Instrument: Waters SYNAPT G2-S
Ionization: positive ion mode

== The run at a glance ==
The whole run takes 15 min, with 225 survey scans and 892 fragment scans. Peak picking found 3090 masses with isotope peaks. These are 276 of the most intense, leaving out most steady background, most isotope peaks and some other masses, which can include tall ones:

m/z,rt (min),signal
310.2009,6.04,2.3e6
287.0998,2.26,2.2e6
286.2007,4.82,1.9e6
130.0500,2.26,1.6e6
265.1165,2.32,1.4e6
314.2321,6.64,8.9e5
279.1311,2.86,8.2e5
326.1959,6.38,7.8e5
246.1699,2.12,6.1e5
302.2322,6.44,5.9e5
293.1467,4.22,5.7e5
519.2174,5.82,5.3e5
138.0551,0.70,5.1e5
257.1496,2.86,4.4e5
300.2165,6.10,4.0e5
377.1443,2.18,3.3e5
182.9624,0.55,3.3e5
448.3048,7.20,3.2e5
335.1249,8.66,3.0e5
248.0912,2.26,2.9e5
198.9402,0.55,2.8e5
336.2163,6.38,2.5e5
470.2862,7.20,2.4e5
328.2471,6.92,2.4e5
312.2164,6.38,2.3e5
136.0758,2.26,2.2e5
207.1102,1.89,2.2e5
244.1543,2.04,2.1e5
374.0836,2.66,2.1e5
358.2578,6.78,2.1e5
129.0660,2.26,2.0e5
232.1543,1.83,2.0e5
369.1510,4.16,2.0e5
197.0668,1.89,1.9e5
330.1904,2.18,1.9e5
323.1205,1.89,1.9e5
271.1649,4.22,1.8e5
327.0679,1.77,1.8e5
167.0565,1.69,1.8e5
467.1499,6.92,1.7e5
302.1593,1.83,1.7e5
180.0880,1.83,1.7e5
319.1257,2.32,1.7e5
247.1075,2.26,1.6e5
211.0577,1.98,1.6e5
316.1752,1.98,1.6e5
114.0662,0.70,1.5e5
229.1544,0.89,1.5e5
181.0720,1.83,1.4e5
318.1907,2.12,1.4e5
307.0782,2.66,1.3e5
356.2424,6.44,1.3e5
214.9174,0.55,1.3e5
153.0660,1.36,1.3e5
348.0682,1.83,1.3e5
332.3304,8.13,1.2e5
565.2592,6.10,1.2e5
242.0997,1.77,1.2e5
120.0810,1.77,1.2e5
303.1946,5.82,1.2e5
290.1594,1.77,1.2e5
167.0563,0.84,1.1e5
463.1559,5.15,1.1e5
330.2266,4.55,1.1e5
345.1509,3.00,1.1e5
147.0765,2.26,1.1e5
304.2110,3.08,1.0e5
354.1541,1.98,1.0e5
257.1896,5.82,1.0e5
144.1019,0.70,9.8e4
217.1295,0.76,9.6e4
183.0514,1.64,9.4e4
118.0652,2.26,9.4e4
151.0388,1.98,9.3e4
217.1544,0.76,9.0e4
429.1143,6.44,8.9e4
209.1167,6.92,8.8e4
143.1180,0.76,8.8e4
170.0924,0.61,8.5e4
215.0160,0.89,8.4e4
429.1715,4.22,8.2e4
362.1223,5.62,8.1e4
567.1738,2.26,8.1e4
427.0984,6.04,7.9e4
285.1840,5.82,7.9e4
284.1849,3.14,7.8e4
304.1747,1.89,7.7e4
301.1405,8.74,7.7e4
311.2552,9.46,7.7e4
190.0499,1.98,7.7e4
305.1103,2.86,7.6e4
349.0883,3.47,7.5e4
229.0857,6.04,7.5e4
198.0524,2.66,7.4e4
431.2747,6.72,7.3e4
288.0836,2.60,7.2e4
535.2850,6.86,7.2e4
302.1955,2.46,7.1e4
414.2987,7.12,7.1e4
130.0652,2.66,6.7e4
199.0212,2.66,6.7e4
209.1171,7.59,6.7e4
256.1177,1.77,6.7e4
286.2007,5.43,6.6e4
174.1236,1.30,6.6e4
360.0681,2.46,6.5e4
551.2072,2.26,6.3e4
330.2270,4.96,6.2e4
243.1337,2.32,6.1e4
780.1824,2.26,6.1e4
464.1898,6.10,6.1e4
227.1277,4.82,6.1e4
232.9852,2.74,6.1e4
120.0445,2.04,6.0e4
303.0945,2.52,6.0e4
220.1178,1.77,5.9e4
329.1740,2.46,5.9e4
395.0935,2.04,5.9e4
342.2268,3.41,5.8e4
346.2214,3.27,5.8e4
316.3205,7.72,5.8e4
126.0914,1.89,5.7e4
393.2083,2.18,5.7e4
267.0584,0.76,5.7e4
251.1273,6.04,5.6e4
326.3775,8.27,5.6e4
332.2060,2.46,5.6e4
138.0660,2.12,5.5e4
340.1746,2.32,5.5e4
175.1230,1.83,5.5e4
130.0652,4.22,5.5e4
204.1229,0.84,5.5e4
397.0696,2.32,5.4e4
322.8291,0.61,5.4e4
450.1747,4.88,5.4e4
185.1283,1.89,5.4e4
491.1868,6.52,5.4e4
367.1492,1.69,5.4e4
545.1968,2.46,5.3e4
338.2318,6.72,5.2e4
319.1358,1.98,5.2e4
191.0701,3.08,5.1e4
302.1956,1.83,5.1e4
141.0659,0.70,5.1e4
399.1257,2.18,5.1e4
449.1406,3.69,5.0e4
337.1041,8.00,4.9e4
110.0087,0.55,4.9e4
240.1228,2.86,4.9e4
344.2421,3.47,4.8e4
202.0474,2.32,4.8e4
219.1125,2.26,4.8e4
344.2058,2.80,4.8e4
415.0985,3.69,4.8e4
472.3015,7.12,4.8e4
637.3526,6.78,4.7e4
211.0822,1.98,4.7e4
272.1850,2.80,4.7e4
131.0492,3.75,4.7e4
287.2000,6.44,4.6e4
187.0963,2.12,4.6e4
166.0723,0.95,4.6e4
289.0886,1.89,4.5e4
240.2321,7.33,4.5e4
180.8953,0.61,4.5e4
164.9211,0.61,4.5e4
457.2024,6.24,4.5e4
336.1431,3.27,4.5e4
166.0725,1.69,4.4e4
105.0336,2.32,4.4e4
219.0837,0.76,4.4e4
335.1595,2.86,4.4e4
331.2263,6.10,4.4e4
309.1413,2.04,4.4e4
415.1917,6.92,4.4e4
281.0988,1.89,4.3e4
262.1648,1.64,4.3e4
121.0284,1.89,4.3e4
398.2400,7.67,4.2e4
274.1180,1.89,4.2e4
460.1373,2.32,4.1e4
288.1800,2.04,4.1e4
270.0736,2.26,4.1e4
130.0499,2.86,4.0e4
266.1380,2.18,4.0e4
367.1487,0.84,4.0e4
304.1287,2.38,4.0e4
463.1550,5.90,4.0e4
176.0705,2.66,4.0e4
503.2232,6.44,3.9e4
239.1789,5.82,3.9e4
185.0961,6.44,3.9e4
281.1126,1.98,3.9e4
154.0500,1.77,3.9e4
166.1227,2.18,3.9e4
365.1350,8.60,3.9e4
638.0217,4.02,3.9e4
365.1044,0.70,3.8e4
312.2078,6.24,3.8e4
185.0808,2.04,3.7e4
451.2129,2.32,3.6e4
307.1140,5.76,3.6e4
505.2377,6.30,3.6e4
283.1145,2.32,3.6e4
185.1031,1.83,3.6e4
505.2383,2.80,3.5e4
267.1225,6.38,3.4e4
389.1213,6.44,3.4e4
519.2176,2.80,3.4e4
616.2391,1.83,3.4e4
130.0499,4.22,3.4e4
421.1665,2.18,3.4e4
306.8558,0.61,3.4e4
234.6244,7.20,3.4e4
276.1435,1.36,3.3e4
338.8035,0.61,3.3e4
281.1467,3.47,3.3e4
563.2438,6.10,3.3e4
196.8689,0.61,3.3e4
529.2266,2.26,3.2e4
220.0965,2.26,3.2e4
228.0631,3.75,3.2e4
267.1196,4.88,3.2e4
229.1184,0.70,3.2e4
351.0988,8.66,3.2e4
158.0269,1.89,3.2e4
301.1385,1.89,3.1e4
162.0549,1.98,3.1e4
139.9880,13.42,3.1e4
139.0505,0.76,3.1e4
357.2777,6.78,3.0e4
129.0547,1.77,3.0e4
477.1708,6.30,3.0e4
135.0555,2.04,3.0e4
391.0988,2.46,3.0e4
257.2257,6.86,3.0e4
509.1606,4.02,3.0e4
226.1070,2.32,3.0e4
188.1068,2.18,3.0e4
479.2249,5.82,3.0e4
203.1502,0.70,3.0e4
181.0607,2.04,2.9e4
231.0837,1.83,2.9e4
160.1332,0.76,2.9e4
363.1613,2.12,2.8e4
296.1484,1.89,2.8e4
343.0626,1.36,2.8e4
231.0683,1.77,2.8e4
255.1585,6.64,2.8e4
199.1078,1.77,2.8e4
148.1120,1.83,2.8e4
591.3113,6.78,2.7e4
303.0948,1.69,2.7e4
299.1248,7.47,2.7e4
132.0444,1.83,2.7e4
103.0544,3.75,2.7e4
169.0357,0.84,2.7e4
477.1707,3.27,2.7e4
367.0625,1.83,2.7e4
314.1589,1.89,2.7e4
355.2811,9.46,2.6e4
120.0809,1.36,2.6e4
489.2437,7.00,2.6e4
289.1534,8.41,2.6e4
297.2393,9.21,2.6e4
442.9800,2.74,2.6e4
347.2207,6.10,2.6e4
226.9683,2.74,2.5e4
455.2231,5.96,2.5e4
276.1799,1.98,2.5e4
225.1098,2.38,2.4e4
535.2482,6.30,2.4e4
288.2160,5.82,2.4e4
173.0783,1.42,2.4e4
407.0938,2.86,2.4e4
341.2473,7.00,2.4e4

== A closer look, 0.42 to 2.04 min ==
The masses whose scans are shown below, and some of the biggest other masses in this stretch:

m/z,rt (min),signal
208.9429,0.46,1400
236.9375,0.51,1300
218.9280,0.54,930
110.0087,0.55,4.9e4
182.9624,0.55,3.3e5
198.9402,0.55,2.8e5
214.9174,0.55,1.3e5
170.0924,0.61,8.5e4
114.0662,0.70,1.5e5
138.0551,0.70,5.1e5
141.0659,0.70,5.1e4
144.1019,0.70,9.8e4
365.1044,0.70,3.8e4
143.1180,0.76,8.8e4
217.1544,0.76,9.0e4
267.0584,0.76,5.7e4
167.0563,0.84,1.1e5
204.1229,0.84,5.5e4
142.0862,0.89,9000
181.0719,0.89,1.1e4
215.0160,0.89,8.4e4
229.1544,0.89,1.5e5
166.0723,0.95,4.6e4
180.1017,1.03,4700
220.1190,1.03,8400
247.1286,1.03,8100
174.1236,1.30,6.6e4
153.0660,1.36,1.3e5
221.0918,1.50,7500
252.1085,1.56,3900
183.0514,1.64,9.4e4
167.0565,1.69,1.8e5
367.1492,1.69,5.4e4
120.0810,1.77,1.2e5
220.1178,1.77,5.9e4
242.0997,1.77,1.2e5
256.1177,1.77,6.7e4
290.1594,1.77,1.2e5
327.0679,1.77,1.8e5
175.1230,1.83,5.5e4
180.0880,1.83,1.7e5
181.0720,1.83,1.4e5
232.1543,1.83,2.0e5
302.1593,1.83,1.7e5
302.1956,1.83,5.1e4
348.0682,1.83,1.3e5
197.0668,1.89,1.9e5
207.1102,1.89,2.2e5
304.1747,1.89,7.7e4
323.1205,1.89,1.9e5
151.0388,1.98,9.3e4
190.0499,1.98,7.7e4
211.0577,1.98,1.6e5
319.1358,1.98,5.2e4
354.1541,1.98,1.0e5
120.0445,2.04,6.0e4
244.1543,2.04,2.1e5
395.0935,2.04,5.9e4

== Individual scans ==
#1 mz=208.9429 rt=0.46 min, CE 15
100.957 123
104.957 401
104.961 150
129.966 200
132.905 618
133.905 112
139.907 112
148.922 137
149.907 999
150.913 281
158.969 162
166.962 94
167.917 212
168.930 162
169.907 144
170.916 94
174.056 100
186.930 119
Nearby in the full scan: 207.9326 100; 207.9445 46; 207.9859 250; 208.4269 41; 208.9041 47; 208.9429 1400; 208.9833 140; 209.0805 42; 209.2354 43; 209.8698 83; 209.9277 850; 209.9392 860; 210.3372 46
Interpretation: Likely inorganic or metal-containing ion. This scan alone may not settle the call. Estimated probability 0.78.

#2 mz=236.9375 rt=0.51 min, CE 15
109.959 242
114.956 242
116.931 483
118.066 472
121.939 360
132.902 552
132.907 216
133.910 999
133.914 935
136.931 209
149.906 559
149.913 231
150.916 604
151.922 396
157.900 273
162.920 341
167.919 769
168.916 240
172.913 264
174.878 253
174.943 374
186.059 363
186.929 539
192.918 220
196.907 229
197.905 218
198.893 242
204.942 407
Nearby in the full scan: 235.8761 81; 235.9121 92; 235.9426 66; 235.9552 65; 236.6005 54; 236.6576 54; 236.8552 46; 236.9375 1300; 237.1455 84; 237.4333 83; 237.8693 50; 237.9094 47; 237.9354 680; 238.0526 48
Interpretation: Likely inorganic or metal-containing ion. This scan alone may not settle the call. Estimated probability 0.78.

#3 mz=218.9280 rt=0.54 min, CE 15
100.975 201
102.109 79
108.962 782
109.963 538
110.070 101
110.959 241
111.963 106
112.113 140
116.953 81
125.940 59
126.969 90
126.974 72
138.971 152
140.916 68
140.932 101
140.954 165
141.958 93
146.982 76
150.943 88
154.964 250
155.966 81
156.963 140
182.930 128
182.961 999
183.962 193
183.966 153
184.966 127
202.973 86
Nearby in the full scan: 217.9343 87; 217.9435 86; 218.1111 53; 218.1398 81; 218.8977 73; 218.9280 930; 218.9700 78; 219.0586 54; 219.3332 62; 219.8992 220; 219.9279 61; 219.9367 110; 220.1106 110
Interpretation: Mass differences fit SO3 to 138.971.

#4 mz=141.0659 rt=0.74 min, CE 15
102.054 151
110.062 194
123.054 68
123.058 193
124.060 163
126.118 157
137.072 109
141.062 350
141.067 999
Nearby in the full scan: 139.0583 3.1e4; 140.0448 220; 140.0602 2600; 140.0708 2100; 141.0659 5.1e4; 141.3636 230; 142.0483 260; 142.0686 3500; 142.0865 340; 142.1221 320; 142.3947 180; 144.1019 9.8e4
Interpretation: Best ion formula, uncertain: C6H9N2O2+.

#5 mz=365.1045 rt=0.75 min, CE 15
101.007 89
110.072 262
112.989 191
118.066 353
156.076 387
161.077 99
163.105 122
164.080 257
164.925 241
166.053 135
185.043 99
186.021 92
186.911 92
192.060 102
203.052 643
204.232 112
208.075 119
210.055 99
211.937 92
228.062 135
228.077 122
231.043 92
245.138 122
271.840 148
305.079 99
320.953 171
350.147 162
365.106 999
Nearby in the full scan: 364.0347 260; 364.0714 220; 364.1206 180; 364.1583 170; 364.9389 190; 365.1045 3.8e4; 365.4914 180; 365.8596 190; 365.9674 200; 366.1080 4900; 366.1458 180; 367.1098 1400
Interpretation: Mass differences fit C6H10O5 to 203.052, C6H12O6 to 185.043. Low-mass fragments fit 118.066 C8H8N+.

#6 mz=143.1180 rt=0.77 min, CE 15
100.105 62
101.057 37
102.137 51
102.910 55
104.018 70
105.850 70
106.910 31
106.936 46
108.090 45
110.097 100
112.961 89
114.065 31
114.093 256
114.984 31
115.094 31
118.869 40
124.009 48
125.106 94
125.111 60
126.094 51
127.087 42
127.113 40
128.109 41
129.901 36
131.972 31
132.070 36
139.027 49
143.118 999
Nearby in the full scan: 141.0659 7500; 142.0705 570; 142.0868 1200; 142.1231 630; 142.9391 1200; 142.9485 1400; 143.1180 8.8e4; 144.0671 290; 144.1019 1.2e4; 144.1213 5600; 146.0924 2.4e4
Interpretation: Composition C7H15N2O+; not identified further.

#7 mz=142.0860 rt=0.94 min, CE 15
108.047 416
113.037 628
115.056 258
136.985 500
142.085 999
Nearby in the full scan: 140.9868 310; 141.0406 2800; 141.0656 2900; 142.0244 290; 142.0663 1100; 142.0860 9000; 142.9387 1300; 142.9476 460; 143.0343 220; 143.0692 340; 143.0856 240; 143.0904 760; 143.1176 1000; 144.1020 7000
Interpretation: Best ion formula, uncertain: C7H12NO2+. Some main peaks are unassigned, so the spectrum may be mixed.

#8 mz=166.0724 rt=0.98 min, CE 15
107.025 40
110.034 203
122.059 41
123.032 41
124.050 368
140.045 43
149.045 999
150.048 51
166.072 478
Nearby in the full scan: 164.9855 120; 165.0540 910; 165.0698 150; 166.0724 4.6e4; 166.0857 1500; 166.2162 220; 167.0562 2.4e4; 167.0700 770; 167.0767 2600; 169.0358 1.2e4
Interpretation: Ion C6H8N5O+, likely [M+H]+ of C6H7N5O; structure open. Estimated probability 0.97. Likely class: Imidazopyrimidines.
Candidates for C6H7N5O [M+H]+, with the chance of each:
  1-Methylguanine, Cn1c(N)nc2nc[nH]c2c1=O (0.28)
  7-MeG, Cn1cnc2nc(N)nc(O)c21 (0.06)
  2-amino-9-methanidyl-1,9-dihydropurin-9-ium-6-one, [CH2-][NH+]1C=Nc2c1nc(N)[nH]c2=O (0.05)
  none of these (0.61)
Assigned peaks:
  m/z 166.072 precursor
  m/z 149.045 C6H5N4O+ (NH3 lost)
  m/z 124.050 C5H6N3O+ (CH2N2 lost)
  m/z 110.034 C4H4N3O+ (C2H4N2 lost)
  m/z 107.025 C5H3N2O+ (CH5N3 lost)

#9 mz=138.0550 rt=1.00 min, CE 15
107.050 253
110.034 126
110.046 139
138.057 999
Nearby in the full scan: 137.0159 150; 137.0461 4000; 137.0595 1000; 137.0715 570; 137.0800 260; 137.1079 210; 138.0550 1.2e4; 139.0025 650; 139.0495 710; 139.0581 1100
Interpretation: Best ion formula, uncertain: C7H8NO2+.

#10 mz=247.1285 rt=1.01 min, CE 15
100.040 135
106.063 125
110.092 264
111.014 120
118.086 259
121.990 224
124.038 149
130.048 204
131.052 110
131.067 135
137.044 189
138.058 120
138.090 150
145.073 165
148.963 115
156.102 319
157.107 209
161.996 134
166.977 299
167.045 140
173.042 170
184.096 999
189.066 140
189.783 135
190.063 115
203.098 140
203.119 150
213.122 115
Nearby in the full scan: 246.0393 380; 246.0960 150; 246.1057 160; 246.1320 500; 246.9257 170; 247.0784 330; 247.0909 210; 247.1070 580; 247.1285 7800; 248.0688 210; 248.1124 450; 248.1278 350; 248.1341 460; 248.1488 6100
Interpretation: Best ion formula, uncertain: C10H19N2O5+.

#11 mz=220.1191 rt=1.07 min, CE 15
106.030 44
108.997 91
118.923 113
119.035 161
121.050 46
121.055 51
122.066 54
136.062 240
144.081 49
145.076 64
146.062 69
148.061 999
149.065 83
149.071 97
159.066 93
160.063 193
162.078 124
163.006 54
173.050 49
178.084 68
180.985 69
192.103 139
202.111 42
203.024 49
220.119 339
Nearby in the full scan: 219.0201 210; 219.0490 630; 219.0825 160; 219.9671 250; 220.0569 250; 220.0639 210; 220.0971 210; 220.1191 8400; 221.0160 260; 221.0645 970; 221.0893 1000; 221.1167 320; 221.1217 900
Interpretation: Ion C10H14N5O+, likely [M+H]+ of C10H13N5O; structure open. Estimated probability 0.72. Likely class: Imidazopyrimidines.
Candidates for C10H13N5O [M+H]+, with the chance of each:
  Zeatin, CC(=CCNc1nc[nH]c2ncnc1-2)CO (0.25)
  none of these (0.75)
Assigned peaks:
  m/z 220.119 precursor
  m/z 162.078 C7H8N5+ (C3H6O lost)
  m/z 159.066 C8H7N4+ (C2H7NO lost)
  m/z 149.071 C8H9N2O+ (C2H5N3 lost)
  m/z 148.061 C6H6N5+ (C4H8O lost)
  m/z 145.076 C9H9N2+ (CH5N3O lost)
  m/z 136.062 C5H6N5+ (C5H8O lost)
  m/z 121.050 C5H5N4+ (C5H9NO lost)
  m/z 119.035 C5H3N4+ (C5H11NO lost)
  m/z 106.030 C6H4NO+ (C4H10N4 lost)

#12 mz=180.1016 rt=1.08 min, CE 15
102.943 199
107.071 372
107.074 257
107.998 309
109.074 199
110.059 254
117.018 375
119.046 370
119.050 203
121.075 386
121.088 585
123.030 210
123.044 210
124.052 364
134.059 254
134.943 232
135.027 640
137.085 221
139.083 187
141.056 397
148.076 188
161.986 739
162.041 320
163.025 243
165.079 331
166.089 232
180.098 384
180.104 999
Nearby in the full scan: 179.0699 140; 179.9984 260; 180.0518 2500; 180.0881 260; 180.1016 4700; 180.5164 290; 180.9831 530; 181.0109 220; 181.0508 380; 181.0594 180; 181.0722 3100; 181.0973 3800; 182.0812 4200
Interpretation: Best ion formula, uncertain: C10H14NO2+. Some main peaks are unassigned, so the spectrum may be mixed. The spectrum may be mixed.

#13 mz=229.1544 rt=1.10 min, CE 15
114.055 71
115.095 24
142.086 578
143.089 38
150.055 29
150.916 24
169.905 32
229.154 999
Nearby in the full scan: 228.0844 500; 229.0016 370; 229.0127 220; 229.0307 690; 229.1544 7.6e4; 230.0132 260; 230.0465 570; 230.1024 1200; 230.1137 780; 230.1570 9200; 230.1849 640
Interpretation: [M+H]+ of C11H20N2O3; best candidate, uncertain: Tmap, CC(C(=O)N1CCCC1C(=O)[O-])[N+](C)(C)C. Estimated probability 0.68.
Candidates for C11H20N2O3 [M+H]+, with the chance of each:
  Tmap, CC(C(=O)N1CCCC1C(=O)[O-])[N+](C)(C)C (0.68)
  none of these (0.32)
Assigned peaks:
  m/z 229.154 precursor
  m/z 142.086 C7H12NO2+ (C4H9NO lost)
  m/z 114.055 C5H8NO2+ (C6H13NO lost)

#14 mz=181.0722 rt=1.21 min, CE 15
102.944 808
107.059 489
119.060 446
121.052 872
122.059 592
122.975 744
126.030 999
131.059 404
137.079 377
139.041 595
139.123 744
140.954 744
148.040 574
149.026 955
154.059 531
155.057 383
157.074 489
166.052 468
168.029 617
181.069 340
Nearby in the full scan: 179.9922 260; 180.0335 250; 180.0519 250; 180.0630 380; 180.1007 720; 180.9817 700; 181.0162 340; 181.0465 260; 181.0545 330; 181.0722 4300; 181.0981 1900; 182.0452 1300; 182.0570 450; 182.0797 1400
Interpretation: Best ion formula, uncertain: C7H9N4O2+. This scan alone may not settle the call. Some main peaks are unassigned, so the spectrum may be mixed. The spectrum may be mixed.

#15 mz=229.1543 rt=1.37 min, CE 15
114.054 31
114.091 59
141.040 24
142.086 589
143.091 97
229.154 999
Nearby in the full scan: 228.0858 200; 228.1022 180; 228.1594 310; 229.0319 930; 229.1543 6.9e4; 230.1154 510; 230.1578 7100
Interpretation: [M]+ of C11H21N2O3; best candidate, uncertain: Tmap, CC(C(=O)N1CCCC1C(=O)[O-])[N+](C)(C)C. This scan alone may not settle the call. Estimated probability 0.63.
Candidates for C11H20N2O3 [M]+, with the chance of each:
  Tmap, CC(C(=O)N1CCCC1C(=O)[O-])[N+](C)(C)C (0.63)
  none of these (0.37)
Assigned peaks:
  m/z 229.154 precursor
  m/z 142.086 C7H12NO2+ (C4H9NO lost)
  m/z 114.091 C6H12NO+ (C5H9NO2 lost)
  m/z 114.054 C5H8NO2+ (C6H13NO lost)

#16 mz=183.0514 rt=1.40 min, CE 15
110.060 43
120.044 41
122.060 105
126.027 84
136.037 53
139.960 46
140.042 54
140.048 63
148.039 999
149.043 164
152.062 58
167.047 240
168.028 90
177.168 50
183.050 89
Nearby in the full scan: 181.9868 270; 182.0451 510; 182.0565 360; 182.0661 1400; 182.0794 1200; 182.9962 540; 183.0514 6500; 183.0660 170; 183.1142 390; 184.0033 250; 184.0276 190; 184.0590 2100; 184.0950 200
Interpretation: [M+H]+ of C6H6N4O3; best candidate, uncertain: 7-Methyluric acid, Cn1c(=O)[nH]c2[nH]c(=O)[nH]c(=O)c21. This scan alone may not settle the call. Estimated probability 0.53.
Candidates for C6H6N4O3 [M+H]+, with the chance of each:
  7-Methyluric acid, Cn1c(=O)[nH]c2[nH]c(=O)[nH]c(=O)c21 (0.53)
  O=C1NC(O)C(=O)Nc2nc[nH]c21 (0.04)
  none of these (0.43)

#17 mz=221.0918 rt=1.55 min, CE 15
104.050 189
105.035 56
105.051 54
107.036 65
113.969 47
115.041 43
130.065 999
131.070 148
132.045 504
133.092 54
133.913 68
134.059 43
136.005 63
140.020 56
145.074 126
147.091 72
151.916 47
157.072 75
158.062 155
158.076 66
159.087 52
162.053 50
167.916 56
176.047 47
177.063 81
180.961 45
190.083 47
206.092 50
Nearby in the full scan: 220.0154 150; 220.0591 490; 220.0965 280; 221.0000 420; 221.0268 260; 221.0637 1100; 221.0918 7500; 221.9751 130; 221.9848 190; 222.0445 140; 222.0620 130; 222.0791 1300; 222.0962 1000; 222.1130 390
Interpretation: Composition C11H13N2O3+; not identified further. Estimated probability 0.92.
Candidates, with the chance of each:
  Oxindolylalanine, NC(CC1C(=O)Nc2ccccc21)C(=O)O as [M+H]+ (0.05)
  Indole-3-pyrubate, O=C(O)C(=O)Cc1c[nH]c2ccccc12 as [M+NH4]+ (0.04)
  2-hydroxy-tryptophan, NC(Cc1c(O)[nH]c2ccccc12)C(=O)O as [M+H]+ (0.04)
  none of these (0.87)
Assigned peaks:
  m/z 147.091 C9H11N2+ (C2H2O3 lost)
  m/z 134.059 C8H8NO+ (C3H5NO2 lost)
  m/z 132.045 C8H6NO+ (C3H7NO2 lost)
  m/z 130.065 C9H8N+ (C2H5NO3 lost)
  m/z 104.050 C7H6N+ (C4H7NO3 lost)

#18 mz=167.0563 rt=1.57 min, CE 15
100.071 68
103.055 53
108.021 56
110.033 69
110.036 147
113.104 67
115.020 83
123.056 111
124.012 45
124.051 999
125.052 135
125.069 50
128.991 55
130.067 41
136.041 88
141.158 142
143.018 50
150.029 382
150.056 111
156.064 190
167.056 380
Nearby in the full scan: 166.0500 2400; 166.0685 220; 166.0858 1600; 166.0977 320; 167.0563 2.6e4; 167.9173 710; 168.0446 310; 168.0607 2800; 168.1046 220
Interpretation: Ion C6H7N4O2+, likely [M+H]+ of C6H6N4O2; structure open. Estimated probability 0.90.
Candidates for C6H6N4O2 [M+H]+, with the chance of each:
  9-Methylxanthine, Cn1cnc2c(=O)[nH]c(=O)[nH]c21 (0.10)
  2,3,6,7-tetrahydropyridazino[4,5-d]pyridazine-1,4-dione, O=c1[nH][nH]c(=O)c2c1=CNNC=2 (0.04)
  none of these (0.86)
Assigned peaks:
  m/z 167.056 precursor
  m/z 150.029 C6H4N3O2+ (NH3 lost)
  m/z 124.051 C5H6N3O+ (HNCO lost)

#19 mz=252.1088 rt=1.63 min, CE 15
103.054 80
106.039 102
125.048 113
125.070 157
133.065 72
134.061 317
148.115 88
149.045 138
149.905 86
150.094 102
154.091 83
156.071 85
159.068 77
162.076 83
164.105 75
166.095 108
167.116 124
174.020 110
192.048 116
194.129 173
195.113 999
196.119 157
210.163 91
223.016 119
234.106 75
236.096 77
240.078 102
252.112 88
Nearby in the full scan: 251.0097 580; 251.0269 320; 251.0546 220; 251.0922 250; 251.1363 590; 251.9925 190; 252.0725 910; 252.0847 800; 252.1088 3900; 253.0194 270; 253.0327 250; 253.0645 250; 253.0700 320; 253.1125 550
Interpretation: Best ion formula, uncertain: C10H14N5O3+. The call may need more than this one scan. Estimated probability 0.67. The spectrum may be mixed.
Candidates for C10H13N5O3 [M+H]+, with the chance of each:
  Deoxyadenosine, Nc1ncnc2c1ncn2C1CC(O)C(CO)O1 (0.14)
  5'-deoxyadenosine, CC1OC(n2cnc3c(N)ncnc32)C(O)C1O (0.07)
  cordycepin, Nc1ncnc2c1ncn2C1OC(CO)CC1O (0.06)
  none of these (0.73)
Assigned peaks:
  m/z 162.076 C7H8N5+ (C3H6O3 lost)
  m/z 159.068 C8H7N4+ (C2H7NO3 lost)
  m/z 149.045 C6H5N4O+ (C4H9NO2 lost)
  m/z 134.061 C8H8NO+ (C2H6N4O2 lost)
  m/z 106.039 C5H4N3+ (C5H10N2O3 lost)

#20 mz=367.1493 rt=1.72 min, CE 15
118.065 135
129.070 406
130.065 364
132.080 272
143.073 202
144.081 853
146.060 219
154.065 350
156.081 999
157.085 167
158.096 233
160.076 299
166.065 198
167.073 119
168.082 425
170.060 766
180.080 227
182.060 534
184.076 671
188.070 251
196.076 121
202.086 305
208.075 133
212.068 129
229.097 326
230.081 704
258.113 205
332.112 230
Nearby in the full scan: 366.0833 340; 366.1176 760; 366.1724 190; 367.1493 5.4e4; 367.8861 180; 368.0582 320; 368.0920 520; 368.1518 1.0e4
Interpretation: Tentative: 1-beta-D-Glucopyranosyl-L-tryptophan (C17H22N2O7, [M+H]+), OCC1OC(n2cc(CC(N)C(=O)O)c3ccccc32)C(O)C(O)C1O, or a close isomer.
Assigned peaks:
  m/z 332.112 C17H18NO6+ (H2O + NH3 lost)
  m/z 258.113 C15H16NO3+ (C2H7NO4 lost)
  m/z 230.081 C13H12NO3+ (C4H11NO4 lost)
  m/z 229.097 C13H13N2O2+ (C4H10O5 lost)
  m/z 208.075 C14H10NO+
  m/z 202.086 C12H12NO2+ (C5H11NO5 lost)
  m/z 196.076 C13H10NO+
  m/z 188.070 C11H10NO2+ (C6H13NO5 lost)
  m/z 184.076 C12H10NO+ (C5H13NO6 lost)
  m/z 182.060 C12H8NO+
  m/z 180.080 C13H10N+
  m/z 170.060 C11H8NO+ (C6H15NO6 lost)
  m/z 168.082 C12H10N+ (C5H13NO7 lost)
  m/z 166.065 C12H8N+
  m/z 160.076 C10H10NO+
  m/z 158.096 C11H12N+
  m/z 156.081 C11H10N+
  m/z 146.060 C9H8NO+
  m/z 144.081 C10H10N+
  m/z 132.080 C9H10N+
  m/z 130.065 C9H8N+
  m/z 129.070 C10H9+
  m/z 118.065 C8H8N+

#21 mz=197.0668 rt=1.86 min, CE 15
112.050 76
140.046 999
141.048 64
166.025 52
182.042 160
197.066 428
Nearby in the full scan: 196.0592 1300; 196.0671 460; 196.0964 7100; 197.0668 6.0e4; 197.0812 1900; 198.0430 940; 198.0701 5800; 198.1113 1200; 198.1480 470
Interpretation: Formula C7H8N4O3, ion [M+H]+. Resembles 1,7-dimethyluric acid (Cn1c(=O)[nH]c2[nH]c(=O)n(C)c2c1=O) but not peak for peak; possibly an isomer.
Assigned peaks:
  m/z 197.066 precursor
  m/z 166.025 C6H4N3O3+ (CH5N lost)
  m/z 140.046 C5H6N3O2+ (C2H3NO lost)
  m/z 112.050 C4H6N3O+ (C3H3NO2 lost)

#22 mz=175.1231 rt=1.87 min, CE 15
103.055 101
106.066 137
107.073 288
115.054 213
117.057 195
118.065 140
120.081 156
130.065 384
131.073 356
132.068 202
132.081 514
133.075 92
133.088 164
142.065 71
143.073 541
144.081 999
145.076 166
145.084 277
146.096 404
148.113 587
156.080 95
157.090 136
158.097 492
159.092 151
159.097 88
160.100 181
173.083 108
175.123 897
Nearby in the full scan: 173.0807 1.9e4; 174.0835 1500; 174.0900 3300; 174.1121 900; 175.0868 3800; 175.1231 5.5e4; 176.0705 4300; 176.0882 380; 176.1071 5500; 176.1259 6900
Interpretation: Ion C11H15N2+, likely [M+H]+ of C11H14N2; structure open. Estimated probability 0.89.
Assigned peaks:
  m/z 175.123 precursor
  m/z 159.092 C10H11N2+ (CH4 lost)
  m/z 158.097 C11H12N+ (NH3 lost)
  m/z 148.113 C10H14N+ (HCN lost)
  m/z 146.096 C10H12N+ (CH3N lost)
  m/z 144.081 C10H10N+ (CH5N lost)
  m/z 132.081 C9H10N+ (C2H5N lost)
  m/z 130.065 C9H8N+ (C2H7N lost)
  m/z 120.081 C8H10N+ (C3H5N lost)
  m/z 118.065 C8H8N+ (C3H7N lost)
  m/z 115.054 C9H7+ (C2H8N2 lost)
  m/z 106.066 C7H8N+ (C4H7N lost)
  m/z 103.055 C8H7+ (C3H8N2 lost)

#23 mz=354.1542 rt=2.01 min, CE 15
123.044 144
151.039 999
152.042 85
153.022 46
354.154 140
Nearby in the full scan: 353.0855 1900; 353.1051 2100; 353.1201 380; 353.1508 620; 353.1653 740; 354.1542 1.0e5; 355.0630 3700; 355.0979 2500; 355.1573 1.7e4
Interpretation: Best ion formula, uncertain: C17H24NO7+. Estimated probability 0.87.
Assigned peaks:
  m/z 354.154 precursor
  m/z 151.039 C8H7O3+
  m/z 123.044 C7H7O2+

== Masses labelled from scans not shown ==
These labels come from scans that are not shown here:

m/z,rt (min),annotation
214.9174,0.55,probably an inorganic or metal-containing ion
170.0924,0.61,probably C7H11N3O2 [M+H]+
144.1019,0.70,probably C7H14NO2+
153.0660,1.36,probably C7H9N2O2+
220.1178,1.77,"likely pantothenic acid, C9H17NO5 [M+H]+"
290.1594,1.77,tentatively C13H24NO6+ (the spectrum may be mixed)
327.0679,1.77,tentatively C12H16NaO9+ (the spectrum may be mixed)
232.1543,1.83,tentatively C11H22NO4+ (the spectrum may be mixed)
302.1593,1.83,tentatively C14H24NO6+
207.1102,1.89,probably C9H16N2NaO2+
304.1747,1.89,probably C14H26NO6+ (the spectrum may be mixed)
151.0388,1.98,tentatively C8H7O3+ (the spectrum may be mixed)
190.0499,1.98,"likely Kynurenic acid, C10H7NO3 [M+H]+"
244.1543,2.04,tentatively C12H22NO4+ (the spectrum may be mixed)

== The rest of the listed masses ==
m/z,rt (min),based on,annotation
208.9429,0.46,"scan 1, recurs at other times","probably an inorganic or metal-containing ion (perhaps background, or a peak's tail)"
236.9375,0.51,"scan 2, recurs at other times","probably an inorganic or metal-containing ion (perhaps background, or a peak's tail)"
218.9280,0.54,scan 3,no label
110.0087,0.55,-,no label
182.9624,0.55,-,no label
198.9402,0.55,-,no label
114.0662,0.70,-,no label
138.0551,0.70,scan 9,tentatively C7H8NO2+
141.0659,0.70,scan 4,tentatively C6H9N2O2+
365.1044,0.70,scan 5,no label
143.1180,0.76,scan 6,probably C7H15N2O+
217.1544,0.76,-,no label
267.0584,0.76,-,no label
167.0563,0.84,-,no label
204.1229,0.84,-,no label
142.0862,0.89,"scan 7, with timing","C7H12NO2+, probably an in-source fragment of the molecule that gives 229.1544 (tentatively Tmap)"
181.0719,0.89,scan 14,tentatively C7H9N4O2+ (the spectrum may be mixed)
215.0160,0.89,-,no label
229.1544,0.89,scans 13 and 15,"tentatively Tmap, C11H20N2O3 [M+H]+"
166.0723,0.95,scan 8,probably C6H7N5O [M+H]+
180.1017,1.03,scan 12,tentatively C10H14NO2+ (the spectrum may be mixed)
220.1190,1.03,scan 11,probably C10H13N5O [M+H]+
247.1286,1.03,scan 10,tentatively C10H19N2O5+
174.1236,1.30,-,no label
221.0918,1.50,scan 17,C11H13N2O3+
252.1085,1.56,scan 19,tentatively C10H14N5O3+ (the spectrum may be mixed)
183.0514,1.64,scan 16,"tentatively 7-Methyluric acid, C6H6N4O3 [M+H]+"
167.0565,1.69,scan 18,probably C6H6N4O2 [M+H]+
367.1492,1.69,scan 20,"tentatively 1-beta-D-Glucopyranosyl-L-tryptophan or an isomer, C17H22N2O7 [M+H]+"
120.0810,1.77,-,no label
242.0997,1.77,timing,probably [M+Na]+ of the molecule that gives 220.1178 (likely pantothenic acid)
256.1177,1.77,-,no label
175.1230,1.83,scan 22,probably C11H14N2 [M+H]+
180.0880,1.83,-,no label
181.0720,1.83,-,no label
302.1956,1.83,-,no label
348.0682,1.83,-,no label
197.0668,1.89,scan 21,"tentatively 1,7-dimethyluric acid or an isomer, C7H8N4O3 [M+H]+"
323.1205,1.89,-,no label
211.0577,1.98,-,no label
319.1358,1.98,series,"likely an ethoxylated polymer, one of a series 44.026 Da apart in neutral mass"
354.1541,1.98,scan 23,tentatively C17H24NO7+
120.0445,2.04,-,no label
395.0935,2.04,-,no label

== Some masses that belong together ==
- At 0.89 min, 2 masses probably come from one molecule, tentatively Tmap (C11H20N2O3): 229.1544 [M+H]+ and 142.0862 fragment.
- At 1.77 min, 2 masses probably come from one molecule, likely pantothenic acid (C9H17NO5): 220.1178 [M+H]+ and 242.0997 [M+Na]+.